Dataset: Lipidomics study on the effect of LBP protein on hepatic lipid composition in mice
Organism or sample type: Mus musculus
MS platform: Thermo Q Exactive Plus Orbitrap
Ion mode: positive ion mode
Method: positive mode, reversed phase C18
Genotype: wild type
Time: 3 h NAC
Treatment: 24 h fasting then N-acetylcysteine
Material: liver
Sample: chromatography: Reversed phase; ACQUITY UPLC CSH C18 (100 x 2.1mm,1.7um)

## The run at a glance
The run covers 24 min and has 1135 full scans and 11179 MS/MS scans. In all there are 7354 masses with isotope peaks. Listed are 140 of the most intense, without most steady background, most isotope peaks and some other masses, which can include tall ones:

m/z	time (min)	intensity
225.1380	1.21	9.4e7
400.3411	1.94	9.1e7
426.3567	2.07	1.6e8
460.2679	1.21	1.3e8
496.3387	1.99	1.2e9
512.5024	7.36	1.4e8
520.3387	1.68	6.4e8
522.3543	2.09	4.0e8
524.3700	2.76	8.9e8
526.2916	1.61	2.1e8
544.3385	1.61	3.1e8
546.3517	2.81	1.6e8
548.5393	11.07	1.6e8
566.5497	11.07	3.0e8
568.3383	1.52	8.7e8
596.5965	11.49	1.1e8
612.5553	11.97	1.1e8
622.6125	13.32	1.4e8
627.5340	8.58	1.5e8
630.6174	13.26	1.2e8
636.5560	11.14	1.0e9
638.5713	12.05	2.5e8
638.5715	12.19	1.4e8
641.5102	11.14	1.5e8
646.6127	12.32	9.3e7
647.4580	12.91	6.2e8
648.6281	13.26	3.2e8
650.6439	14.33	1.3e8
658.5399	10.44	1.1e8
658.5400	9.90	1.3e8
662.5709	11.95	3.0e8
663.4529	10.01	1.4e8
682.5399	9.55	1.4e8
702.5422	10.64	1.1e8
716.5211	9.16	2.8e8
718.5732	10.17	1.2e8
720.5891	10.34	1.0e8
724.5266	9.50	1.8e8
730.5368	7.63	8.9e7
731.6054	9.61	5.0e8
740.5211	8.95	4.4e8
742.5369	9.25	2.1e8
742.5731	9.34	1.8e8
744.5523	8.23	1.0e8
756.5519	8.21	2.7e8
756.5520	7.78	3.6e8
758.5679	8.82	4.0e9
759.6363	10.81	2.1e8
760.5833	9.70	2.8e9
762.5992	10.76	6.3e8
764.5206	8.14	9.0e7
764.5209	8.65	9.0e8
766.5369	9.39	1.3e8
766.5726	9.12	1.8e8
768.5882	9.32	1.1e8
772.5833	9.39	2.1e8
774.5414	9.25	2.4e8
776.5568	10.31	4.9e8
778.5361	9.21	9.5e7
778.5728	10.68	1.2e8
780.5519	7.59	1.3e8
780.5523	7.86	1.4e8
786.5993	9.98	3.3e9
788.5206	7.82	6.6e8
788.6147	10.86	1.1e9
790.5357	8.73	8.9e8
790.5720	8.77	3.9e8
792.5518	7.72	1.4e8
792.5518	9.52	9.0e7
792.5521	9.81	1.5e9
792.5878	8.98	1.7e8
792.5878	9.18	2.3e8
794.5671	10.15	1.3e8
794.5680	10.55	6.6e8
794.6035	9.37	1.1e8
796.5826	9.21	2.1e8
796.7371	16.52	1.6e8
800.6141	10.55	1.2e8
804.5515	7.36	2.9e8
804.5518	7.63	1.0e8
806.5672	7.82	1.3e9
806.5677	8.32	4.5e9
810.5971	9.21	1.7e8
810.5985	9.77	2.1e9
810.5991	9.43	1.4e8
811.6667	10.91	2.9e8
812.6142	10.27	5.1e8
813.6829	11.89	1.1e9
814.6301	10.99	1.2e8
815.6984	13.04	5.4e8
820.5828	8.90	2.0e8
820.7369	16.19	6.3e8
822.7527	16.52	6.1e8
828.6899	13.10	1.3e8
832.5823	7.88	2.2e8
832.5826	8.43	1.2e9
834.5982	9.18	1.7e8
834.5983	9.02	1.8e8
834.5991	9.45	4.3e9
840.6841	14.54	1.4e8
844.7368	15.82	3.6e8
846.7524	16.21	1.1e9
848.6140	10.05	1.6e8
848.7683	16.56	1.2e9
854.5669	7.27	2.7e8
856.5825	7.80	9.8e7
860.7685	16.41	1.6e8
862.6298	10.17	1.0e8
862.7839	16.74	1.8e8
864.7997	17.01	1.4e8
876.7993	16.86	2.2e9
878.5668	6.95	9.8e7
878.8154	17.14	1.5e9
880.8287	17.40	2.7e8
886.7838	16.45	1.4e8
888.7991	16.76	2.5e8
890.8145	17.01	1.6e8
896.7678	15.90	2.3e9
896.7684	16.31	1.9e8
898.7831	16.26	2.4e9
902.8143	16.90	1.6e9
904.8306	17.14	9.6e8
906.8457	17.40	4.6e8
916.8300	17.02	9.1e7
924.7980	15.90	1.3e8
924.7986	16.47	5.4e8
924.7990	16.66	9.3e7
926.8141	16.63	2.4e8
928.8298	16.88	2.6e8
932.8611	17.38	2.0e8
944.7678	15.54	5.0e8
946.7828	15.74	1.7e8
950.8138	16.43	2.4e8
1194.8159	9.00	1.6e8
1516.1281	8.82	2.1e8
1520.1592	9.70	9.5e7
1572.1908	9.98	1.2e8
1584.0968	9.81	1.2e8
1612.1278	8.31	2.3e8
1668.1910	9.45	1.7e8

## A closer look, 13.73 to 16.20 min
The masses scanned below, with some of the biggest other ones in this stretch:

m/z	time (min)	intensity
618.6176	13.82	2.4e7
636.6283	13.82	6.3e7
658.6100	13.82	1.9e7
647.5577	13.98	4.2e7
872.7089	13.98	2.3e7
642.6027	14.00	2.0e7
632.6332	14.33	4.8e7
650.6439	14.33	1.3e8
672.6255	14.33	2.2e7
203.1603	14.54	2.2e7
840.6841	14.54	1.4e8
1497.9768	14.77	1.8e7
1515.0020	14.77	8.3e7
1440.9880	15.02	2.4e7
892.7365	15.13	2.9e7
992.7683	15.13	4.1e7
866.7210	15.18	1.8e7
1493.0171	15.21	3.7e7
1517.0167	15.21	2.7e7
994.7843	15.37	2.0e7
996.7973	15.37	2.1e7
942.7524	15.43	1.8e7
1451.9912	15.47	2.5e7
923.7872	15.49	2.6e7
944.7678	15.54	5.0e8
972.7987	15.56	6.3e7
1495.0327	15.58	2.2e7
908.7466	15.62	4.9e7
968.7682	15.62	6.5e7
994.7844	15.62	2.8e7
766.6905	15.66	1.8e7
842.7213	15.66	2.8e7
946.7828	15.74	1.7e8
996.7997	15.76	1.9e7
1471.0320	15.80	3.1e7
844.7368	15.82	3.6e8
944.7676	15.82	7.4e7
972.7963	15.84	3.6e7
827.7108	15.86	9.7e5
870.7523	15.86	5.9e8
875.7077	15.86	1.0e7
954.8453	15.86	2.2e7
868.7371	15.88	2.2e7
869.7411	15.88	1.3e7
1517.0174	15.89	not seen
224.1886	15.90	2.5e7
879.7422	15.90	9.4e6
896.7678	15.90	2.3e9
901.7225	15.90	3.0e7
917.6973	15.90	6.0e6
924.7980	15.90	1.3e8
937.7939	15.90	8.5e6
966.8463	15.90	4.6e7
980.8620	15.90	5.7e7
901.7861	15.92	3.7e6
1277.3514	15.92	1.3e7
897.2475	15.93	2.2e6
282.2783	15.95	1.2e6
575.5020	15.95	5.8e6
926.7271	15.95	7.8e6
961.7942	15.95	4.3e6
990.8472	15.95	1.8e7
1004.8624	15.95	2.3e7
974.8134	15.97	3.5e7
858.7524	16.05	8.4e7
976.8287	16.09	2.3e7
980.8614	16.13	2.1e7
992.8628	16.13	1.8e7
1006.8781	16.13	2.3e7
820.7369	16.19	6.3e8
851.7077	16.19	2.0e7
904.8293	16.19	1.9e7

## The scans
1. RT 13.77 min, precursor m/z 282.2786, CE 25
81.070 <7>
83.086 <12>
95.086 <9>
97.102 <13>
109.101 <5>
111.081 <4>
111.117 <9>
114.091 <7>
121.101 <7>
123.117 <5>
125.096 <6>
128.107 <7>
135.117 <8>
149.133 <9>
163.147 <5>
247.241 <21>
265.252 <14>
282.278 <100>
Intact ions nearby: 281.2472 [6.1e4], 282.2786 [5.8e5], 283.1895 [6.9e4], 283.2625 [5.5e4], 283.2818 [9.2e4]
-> Composition C18H36NO+; not identified further. (p = 1.00). Likely class: Fatty Acyls.
Assigned peaks: 282.278: precursor; 247.241: C18H31+; 149.133: C11H17+; 135.117: C10H15+; 128.107: C7H14NO+; 125.096: C8H13O+; 123.117: C9H15+; 121.101: C9H13+; 114.091: C6H12NO+; 111.117: C8H15+; 111.081: C7H11O+; 109.101: C8H13+; 97.102: C7H13+; 95.086: C7H11+; 83.086: C6H11+; 81.070: C6H9+

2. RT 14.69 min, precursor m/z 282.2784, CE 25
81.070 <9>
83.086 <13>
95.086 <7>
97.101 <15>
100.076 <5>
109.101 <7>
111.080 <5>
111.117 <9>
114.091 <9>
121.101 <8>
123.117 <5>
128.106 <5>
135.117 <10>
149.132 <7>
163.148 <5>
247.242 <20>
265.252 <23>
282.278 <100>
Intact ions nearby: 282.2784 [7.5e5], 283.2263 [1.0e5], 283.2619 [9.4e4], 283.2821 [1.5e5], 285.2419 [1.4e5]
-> Composition C18H36NO+; not identified further. (p = 1.00). Likely class: Fatty Acyls.
Assigned peaks: 282.278: precursor; 265.252: C18H33O+; 247.242: C18H31+; 149.132: C11H17+; 135.117: C10H15+; 128.106: C7H14NO+; 123.117: C9H15+; 121.101: C9H13+; 114.091: C6H12NO+; 111.117: C8H15+; 111.080: C7H11O+; 109.101: C8H13+; 100.076: C5H10NO+; 97.101: C7H13+; 95.086: C7H11+; 83.086: C6H11+; 81.070: C6H9+

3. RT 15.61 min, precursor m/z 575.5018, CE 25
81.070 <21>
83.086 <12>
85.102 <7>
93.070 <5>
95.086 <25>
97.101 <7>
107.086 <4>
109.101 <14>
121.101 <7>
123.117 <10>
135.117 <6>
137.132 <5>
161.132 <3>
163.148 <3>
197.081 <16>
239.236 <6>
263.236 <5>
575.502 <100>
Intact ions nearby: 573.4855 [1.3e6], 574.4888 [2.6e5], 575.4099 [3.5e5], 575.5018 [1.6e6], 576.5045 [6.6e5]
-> Composition C37H67O4+; not identified further. (p = 1.00). Likely class: Glycerolipids.
Assigned peaks: 575.502: precursor; 197.081: C10H13O4+; 163.148: C12H19+; 161.132: C12H17+; 137.132: C10H17+; 135.117: C10H15+; 123.117: C9H15+; 121.101: C9H13+; 109.101: C8H13+; 107.086: C8H11+; 97.101: C7H13+; 95.086: C7H11+; 93.070: C7H9+; 85.102: C6H13+; 83.086: C6H11+; 81.070: C6H9+

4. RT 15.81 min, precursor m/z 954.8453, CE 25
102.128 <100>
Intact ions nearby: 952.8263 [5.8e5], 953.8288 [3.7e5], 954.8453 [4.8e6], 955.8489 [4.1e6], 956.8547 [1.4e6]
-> Ion formula probably C61H112NO6+. (p = 0.77)

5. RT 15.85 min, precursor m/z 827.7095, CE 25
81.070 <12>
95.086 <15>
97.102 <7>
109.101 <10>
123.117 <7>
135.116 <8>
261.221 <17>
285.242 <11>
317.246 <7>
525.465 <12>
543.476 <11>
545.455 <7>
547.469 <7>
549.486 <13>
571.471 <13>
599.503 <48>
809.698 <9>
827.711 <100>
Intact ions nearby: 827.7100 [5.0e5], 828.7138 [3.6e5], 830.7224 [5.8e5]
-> Ion C53H95O6+, likely [M+H]+ of C53H94O6; structure open. (p = 0.85).
Assigned peaks: 827.711: precursor; 599.503: C39H67O4+; 571.471: C37H63O4+; 545.455: C35H61O4+; 543.476: C36H63O3+; 135.116: C10H15+; 123.117: C9H15+; 109.101: C8H13+; 97.102: C7H13+; 95.086: C7H11+; 81.070: C6H9+

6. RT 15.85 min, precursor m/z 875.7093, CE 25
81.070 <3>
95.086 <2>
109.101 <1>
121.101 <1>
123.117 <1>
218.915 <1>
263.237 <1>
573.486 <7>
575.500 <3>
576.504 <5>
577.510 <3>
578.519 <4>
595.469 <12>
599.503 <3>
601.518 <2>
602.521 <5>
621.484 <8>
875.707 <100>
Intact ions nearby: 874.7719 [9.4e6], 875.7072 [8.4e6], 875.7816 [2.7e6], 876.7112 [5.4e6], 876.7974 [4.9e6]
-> Ion formula probably C55H96NaO6+.
Assigned peaks: 875.707: precursor; 621.484: C39H66NaO4+; 595.469: C37H64NaO4+; 575.500: C35H68NaO4+; 263.237: C18H31O+; 123.117: C9H15+; 121.101: C9H13+; 109.101: C8H13+; 95.086: C7H11+; 81.070: C6H9+

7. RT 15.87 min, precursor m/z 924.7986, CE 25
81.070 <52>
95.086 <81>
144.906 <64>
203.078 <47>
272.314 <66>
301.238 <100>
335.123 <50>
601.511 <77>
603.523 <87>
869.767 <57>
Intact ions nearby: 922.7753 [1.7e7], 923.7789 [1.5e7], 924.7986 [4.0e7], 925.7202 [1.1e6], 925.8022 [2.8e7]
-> Ion formula probably C59H106NO6+. (p = 0.85). Likely class: Glycerolipids.
Assigned peaks: 869.767: C59H99NO3+•; 603.523: C38H69NO4+•; 301.238: C17H33O4+; 95.086: C7H11+; 81.070: C6H9+

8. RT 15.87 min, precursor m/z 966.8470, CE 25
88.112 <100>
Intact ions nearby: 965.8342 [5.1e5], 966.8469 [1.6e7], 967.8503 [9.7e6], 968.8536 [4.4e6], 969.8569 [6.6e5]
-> Ion formula probably C62H112NO6+. (p = 0.82)

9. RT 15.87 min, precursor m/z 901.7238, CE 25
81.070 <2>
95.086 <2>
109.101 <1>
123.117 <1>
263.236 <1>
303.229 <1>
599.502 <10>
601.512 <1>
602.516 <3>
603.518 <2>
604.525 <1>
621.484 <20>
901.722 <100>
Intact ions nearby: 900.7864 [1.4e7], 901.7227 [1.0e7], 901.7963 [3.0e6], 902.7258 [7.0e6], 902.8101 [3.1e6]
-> Ion formula probably C57H98NaO6+.
Assigned peaks: 901.722: precursor; 621.484: C39H66NaO4+; 303.229: C18H32NaO2+; 263.236: C16H32NaO+; 123.117: C9H15+; 109.101: C8H13+; 95.086: C7H11+; 81.070: C6H9+

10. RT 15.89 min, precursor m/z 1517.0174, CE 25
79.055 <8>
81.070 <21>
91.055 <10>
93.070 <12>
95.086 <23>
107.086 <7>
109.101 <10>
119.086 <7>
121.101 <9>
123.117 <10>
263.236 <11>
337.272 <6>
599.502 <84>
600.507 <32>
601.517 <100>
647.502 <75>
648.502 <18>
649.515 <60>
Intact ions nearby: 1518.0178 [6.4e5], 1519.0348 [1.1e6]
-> Ion formula probably C85H148NO17P2+. Some main peaks are unassigned, so the spectrum may be mixed.

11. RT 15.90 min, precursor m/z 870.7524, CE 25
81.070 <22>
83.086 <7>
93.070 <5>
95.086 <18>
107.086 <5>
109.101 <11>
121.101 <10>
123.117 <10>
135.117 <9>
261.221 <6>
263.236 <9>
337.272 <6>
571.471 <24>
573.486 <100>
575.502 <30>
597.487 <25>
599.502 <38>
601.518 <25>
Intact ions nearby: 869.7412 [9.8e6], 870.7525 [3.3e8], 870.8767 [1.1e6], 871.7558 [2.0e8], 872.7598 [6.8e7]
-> Level 3: TG 52:5 | C55H96O6 | [M+NH4]+.
Assigned peaks: 601.518: C39H69O4+; 599.502: C39H67O4+; 597.487: C39H65O4+; 575.502: C37H67O4+; 573.486: C37H65O4+; 571.471: C37H63O4+; 261.221: C18H29O+; 135.117: C10H15+; 123.117: C9H15+; 121.101: C9H13+; 109.101: C8H13+; 107.086: C8H11+; 95.086: C7H11+; 93.070: C7H9+; 83.086: C6H11+; 81.070: C6H9+

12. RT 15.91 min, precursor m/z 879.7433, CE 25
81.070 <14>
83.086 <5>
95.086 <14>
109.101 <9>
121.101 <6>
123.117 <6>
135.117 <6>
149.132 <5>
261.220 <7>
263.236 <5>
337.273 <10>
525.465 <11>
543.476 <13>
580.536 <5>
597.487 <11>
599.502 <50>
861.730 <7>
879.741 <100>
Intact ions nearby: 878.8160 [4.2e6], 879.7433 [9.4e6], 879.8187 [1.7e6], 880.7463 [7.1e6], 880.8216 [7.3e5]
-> Appears at about the same time as scan 9, and the two masses fit one molecule, C57H98O6, as [M+Na]+ there and [M+H]+ here. That would make the ion C57H99O6+.
Assigned peaks: 879.741: precursor; 599.502: C39H67O4+; 597.487: C39H65O4+; 543.476: C36H63O3+; 149.132: C11H17+; 135.117: C10H15+; 123.117: C9H15+; 121.101: C9H13+; 109.101: C8H13+; 95.086: C7H11+; 83.086: C6H11+; 81.070: C6H9+

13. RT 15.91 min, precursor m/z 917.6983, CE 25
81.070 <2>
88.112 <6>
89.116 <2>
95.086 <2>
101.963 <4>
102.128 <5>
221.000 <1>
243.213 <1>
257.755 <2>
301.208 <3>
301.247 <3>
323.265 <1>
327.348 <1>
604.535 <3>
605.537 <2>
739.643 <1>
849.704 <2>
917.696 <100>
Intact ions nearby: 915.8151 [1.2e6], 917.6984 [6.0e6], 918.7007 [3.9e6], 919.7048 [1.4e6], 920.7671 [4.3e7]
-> Appears at about the same time as scan 12, and together they fit one molecule, C57H98O6, as [M+H]+ there and [M+K]+ here. The ion is then C57H98KO6+.

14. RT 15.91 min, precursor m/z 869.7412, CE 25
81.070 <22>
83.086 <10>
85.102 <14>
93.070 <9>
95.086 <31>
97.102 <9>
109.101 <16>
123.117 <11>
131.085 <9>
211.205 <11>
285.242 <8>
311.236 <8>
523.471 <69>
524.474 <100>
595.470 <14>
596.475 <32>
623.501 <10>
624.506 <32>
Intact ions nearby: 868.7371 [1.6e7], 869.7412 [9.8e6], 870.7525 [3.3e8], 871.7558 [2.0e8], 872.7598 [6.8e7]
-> Composition C55H98NO6+; not identified further. What was isolated is the M+1 isotope of that ion.

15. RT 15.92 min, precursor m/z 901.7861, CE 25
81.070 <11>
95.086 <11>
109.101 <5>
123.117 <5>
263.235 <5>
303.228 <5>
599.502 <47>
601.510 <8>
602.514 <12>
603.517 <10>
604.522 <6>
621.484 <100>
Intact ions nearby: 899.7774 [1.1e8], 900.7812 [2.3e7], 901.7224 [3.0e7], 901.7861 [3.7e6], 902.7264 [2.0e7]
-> Low-mass fragments fit 95.086 C7H11+, 81.070 C6H9+. Formula: undetermined. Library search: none. The spectrum may be mixed.

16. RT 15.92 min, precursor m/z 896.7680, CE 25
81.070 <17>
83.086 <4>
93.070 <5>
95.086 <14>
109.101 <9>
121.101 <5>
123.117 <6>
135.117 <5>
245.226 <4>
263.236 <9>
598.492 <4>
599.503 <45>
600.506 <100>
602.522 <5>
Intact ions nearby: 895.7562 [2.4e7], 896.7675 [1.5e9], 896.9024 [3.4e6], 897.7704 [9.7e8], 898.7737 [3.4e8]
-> Elutes with scan 12, and the two masses fit one molecule, C57H98O6, as [M+H]+ there and [M+NH4]+ here. Lipid: TG 54:6 (C57H98O6, [M+NH4]+). Only the total of carbons and double bonds is known.
Assigned peaks: 599.503: C39H67O4+; 135.117: C10H15+; 123.117: C9H15+; 121.101: C9H13+; 109.101: C8H13+; 95.086: C7H11+; 93.070: C7H9+; 83.086: C6H11+; 81.070: C6H9+

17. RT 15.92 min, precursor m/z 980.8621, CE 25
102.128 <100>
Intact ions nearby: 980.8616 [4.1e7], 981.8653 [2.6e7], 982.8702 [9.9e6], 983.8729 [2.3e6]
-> Ion formula probably C63H114NO6+. (p = 0.81)

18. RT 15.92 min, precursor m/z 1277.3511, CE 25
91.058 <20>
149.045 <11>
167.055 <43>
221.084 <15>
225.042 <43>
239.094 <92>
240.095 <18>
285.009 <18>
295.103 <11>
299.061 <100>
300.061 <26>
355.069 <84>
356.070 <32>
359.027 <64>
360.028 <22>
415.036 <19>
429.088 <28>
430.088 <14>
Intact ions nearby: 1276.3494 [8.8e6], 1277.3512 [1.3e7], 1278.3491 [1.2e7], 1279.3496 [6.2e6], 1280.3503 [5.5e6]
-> Reads as siloxane background ion. (p = 0.95)

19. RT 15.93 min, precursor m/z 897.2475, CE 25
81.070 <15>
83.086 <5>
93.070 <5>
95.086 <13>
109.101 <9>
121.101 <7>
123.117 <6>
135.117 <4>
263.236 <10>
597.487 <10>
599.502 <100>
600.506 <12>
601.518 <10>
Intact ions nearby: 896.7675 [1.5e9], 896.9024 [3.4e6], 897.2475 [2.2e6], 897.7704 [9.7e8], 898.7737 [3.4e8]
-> Low-mass fragments fit 123.117 C9H15+, 121.101 C9H13+, 109.101 C8H13+, 95.086 C7H11+, 81.070 C6H9+. Formula: undetermined. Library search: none. The spectrum may be mixed.

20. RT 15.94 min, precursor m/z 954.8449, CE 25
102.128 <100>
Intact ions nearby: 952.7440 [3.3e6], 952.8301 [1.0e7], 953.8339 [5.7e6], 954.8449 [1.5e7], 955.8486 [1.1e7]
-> Ion formula probably C61H112NO6+. (p = 0.78) Likely class: Glycerolipids.

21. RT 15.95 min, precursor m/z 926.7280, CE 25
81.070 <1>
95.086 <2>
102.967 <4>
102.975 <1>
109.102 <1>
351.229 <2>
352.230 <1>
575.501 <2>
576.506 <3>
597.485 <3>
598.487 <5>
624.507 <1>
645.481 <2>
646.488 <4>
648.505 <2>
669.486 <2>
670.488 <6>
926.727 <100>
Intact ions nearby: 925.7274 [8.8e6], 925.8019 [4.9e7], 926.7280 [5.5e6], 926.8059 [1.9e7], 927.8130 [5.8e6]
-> Ion formula probably C59H98NaO6+. What was isolated is the M+1 isotope of that ion. The spectrum may be mixed.

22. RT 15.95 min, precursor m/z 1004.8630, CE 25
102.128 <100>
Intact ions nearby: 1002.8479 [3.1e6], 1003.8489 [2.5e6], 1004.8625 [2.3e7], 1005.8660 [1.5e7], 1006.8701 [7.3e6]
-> Ion formula probably C65H114NO6+. (p = 0.80) Likely class: Glycerolipids.

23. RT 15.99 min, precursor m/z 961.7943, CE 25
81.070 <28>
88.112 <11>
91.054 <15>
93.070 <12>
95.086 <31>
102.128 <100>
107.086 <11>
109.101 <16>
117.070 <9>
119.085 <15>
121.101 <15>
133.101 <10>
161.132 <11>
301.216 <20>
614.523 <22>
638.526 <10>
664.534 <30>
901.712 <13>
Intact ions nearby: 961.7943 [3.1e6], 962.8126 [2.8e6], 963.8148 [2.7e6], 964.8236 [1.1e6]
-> Composition C61H105N2O6+; not identified further. Another ion of the same compound would help confirm this. (p = 0.98).
Assigned peaks: 301.216: C20H29O2+; 133.101: C10H13+; 121.101: C9H13+; 119.085: C9H11+; 117.070: C9H9+; 109.101: C8H13+; 107.086: C8H11+; 102.128: C6H16N+; 95.086: C7H11+; 93.070: C7H9+; 91.054: C7H7+; 88.112: C5H14N+; 81.070: C6H9+

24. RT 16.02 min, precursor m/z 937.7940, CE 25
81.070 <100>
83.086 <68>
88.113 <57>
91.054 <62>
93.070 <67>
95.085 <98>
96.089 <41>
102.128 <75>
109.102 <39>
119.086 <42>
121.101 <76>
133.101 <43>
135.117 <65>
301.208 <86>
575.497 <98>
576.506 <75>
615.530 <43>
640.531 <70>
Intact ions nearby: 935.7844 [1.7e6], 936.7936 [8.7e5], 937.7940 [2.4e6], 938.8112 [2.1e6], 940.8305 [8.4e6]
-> Composition C59H105N2O6+; not identified further. Another ion of the same compound would help confirm this. (p = 0.98).
Assigned peaks: 640.531: C41H70NO4+; 615.530: C35H71N2O6+; 135.117: C10H15+; 133.101: C10H13+; 121.101: C9H13+; 119.086: C9H11+; 109.102: C8H13+; 102.128: C6H16N+; 95.085: C7H11+; 93.070: C7H9+; 91.054: C7H7+; 88.113: C5H14N+; 83.086: C6H11+; 81.070: C6H9+

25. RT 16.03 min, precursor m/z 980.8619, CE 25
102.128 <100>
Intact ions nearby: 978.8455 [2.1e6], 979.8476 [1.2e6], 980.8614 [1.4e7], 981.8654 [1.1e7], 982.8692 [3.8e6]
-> Ion formula probably C63H114NO6+. (p = 0.78)

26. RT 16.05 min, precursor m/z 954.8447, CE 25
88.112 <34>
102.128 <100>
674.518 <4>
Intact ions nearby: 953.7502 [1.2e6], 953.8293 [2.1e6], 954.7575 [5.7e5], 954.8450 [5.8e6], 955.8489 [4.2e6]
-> Ion formula probably C61H112NO6+. (p = 0.77)

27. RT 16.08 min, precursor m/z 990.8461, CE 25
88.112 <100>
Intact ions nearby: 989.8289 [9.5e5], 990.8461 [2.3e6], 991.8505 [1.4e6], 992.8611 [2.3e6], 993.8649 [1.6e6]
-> Ion formula probably C64H112NO6+. This scan alone may not settle the call. (p = 0.82)

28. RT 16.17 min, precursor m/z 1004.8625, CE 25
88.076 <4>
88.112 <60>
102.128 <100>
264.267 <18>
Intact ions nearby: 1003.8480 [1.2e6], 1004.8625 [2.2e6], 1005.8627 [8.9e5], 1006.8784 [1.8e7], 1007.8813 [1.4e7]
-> Ion formula probably C65H114NO6+. (p = 0.61)

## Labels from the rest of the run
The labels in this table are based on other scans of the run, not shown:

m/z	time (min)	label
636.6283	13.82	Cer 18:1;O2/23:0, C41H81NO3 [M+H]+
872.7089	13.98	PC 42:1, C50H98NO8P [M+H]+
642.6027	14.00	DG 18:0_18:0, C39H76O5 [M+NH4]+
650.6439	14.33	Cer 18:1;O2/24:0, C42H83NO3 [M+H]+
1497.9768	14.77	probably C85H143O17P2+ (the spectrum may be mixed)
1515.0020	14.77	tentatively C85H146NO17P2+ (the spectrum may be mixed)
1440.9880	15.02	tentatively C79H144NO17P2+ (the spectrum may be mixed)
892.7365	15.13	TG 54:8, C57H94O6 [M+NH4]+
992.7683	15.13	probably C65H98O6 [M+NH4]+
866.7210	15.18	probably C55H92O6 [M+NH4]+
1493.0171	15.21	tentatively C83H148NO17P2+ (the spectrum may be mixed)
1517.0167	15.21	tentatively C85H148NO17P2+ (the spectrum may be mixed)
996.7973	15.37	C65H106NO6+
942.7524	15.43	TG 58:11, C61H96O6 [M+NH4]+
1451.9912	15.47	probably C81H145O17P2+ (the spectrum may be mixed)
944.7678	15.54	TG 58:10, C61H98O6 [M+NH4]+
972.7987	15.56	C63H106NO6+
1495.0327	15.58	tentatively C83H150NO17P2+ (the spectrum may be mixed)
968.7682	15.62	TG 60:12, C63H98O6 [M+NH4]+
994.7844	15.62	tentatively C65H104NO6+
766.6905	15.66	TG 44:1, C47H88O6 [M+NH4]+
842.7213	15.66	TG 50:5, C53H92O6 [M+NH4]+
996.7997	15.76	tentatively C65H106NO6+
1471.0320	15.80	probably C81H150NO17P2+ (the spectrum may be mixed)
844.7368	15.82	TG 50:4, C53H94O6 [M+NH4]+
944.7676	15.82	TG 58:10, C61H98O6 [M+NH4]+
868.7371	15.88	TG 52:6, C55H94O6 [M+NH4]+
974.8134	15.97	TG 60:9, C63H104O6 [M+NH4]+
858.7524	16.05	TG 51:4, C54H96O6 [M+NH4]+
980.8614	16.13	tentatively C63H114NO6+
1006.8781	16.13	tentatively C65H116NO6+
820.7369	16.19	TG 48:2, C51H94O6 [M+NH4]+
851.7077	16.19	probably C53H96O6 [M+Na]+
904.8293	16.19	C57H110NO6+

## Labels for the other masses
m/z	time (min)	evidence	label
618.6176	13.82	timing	probably [M+H-H2O]+ of the molecule that gives 636.6283 (Cer 18:1;O2/23:0)
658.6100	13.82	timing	probably [M+Na]+ of the molecule that gives 636.6283 (Cer 18:1;O2/23:0)
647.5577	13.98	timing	probably [M+Na]+ of the molecule that gives 642.6027 (DG 18:0_18:0)
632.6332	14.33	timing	probably [M+H-H2O]+ of the molecule that gives 650.6439 (Cer 18:1;O2/24:0)
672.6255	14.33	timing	probably [M+Na]+ of the molecule that gives 650.6439 (Cer 18:1;O2/24:0)
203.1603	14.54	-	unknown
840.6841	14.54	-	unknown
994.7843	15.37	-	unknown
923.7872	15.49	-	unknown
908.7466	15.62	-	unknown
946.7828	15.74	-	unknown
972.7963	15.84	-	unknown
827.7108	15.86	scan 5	probably C53H94O6 [M+H]+
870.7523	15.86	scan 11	TG 52:5, C55H96O6 [M+NH4]+
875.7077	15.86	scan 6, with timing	probably [M+Na]+ of the molecule that gives 870.7523 (TG 52:5)
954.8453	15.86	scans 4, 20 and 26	tentatively C61H112NO6+
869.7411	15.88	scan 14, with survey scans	probably an isotope peak of 868.7371
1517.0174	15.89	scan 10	tentatively C85H148NO17P2+ (the spectrum may be mixed) (not in the survey scan, so doubtful)
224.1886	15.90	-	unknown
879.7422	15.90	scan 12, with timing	probably [M+H]+ of the molecule that gives 896.7678 (TG 54:6)
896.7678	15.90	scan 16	TG 54:6, C57H98O6 [M+NH4]+
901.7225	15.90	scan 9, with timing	probably [M+Na]+ of the molecule that gives 896.7678 (TG 54:6)
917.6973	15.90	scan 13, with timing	probably [M+K]+ of the molecule that gives 896.7678 (TG 54:6)
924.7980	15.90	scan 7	tentatively C59H106NO6+
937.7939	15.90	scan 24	probably C59H105N2O6+
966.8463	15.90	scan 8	tentatively C62H112NO6+
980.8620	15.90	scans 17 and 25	tentatively C63H114NO6+
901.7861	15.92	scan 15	unknown
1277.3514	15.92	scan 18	probably a siloxane background ion
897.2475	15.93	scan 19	unknown
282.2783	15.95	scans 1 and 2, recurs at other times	C18H36NO+ (perhaps background, or a peak's tail)
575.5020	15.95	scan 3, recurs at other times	C37H67O4+ (perhaps background, or a peak's tail)
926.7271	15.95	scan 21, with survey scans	probably an isotope peak of 925.7232
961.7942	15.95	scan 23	probably C61H105N2O6+
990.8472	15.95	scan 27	tentatively C64H112NO6+
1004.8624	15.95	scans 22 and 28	tentatively C65H114NO6+
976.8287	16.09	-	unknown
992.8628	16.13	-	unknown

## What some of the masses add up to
- At 13.82 min, 3 masses probably come from one molecule, Cer 18:1;O2/23:0 (C41H81NO3): 636.6283 [M+H]+, 658.6100 [M+Na]+ and 618.6176 [M+H-H2O]+.
- At 14.00 min, 2 masses probably come from one molecule, DG 18:0_18:0 (C39H76O5): 642.6027 [M+NH4]+ and 647.5577 [M+Na]+.
- At 14.33 min, 3 masses probably come from one molecule, Cer 18:1;O2/24:0 (C42H83NO3): 650.6439 [M+H]+, 672.6255 [M+Na]+ and 632.6332 [M+H-H2O]+.
- At 15.86 min, 2 masses probably come from one molecule, TG 52:5 (C55H96O6): 870.7523 [M+NH4]+ and 875.7077 [M+Na]+.
- At 15.90 min, 4 masses probably come from one molecule, TG 54:6 (C57H98O6): 896.7678 [M+NH4]+, 879.7422 [M+H]+, 901.7225 [M+Na]+ and 917.6973 [M+K]+.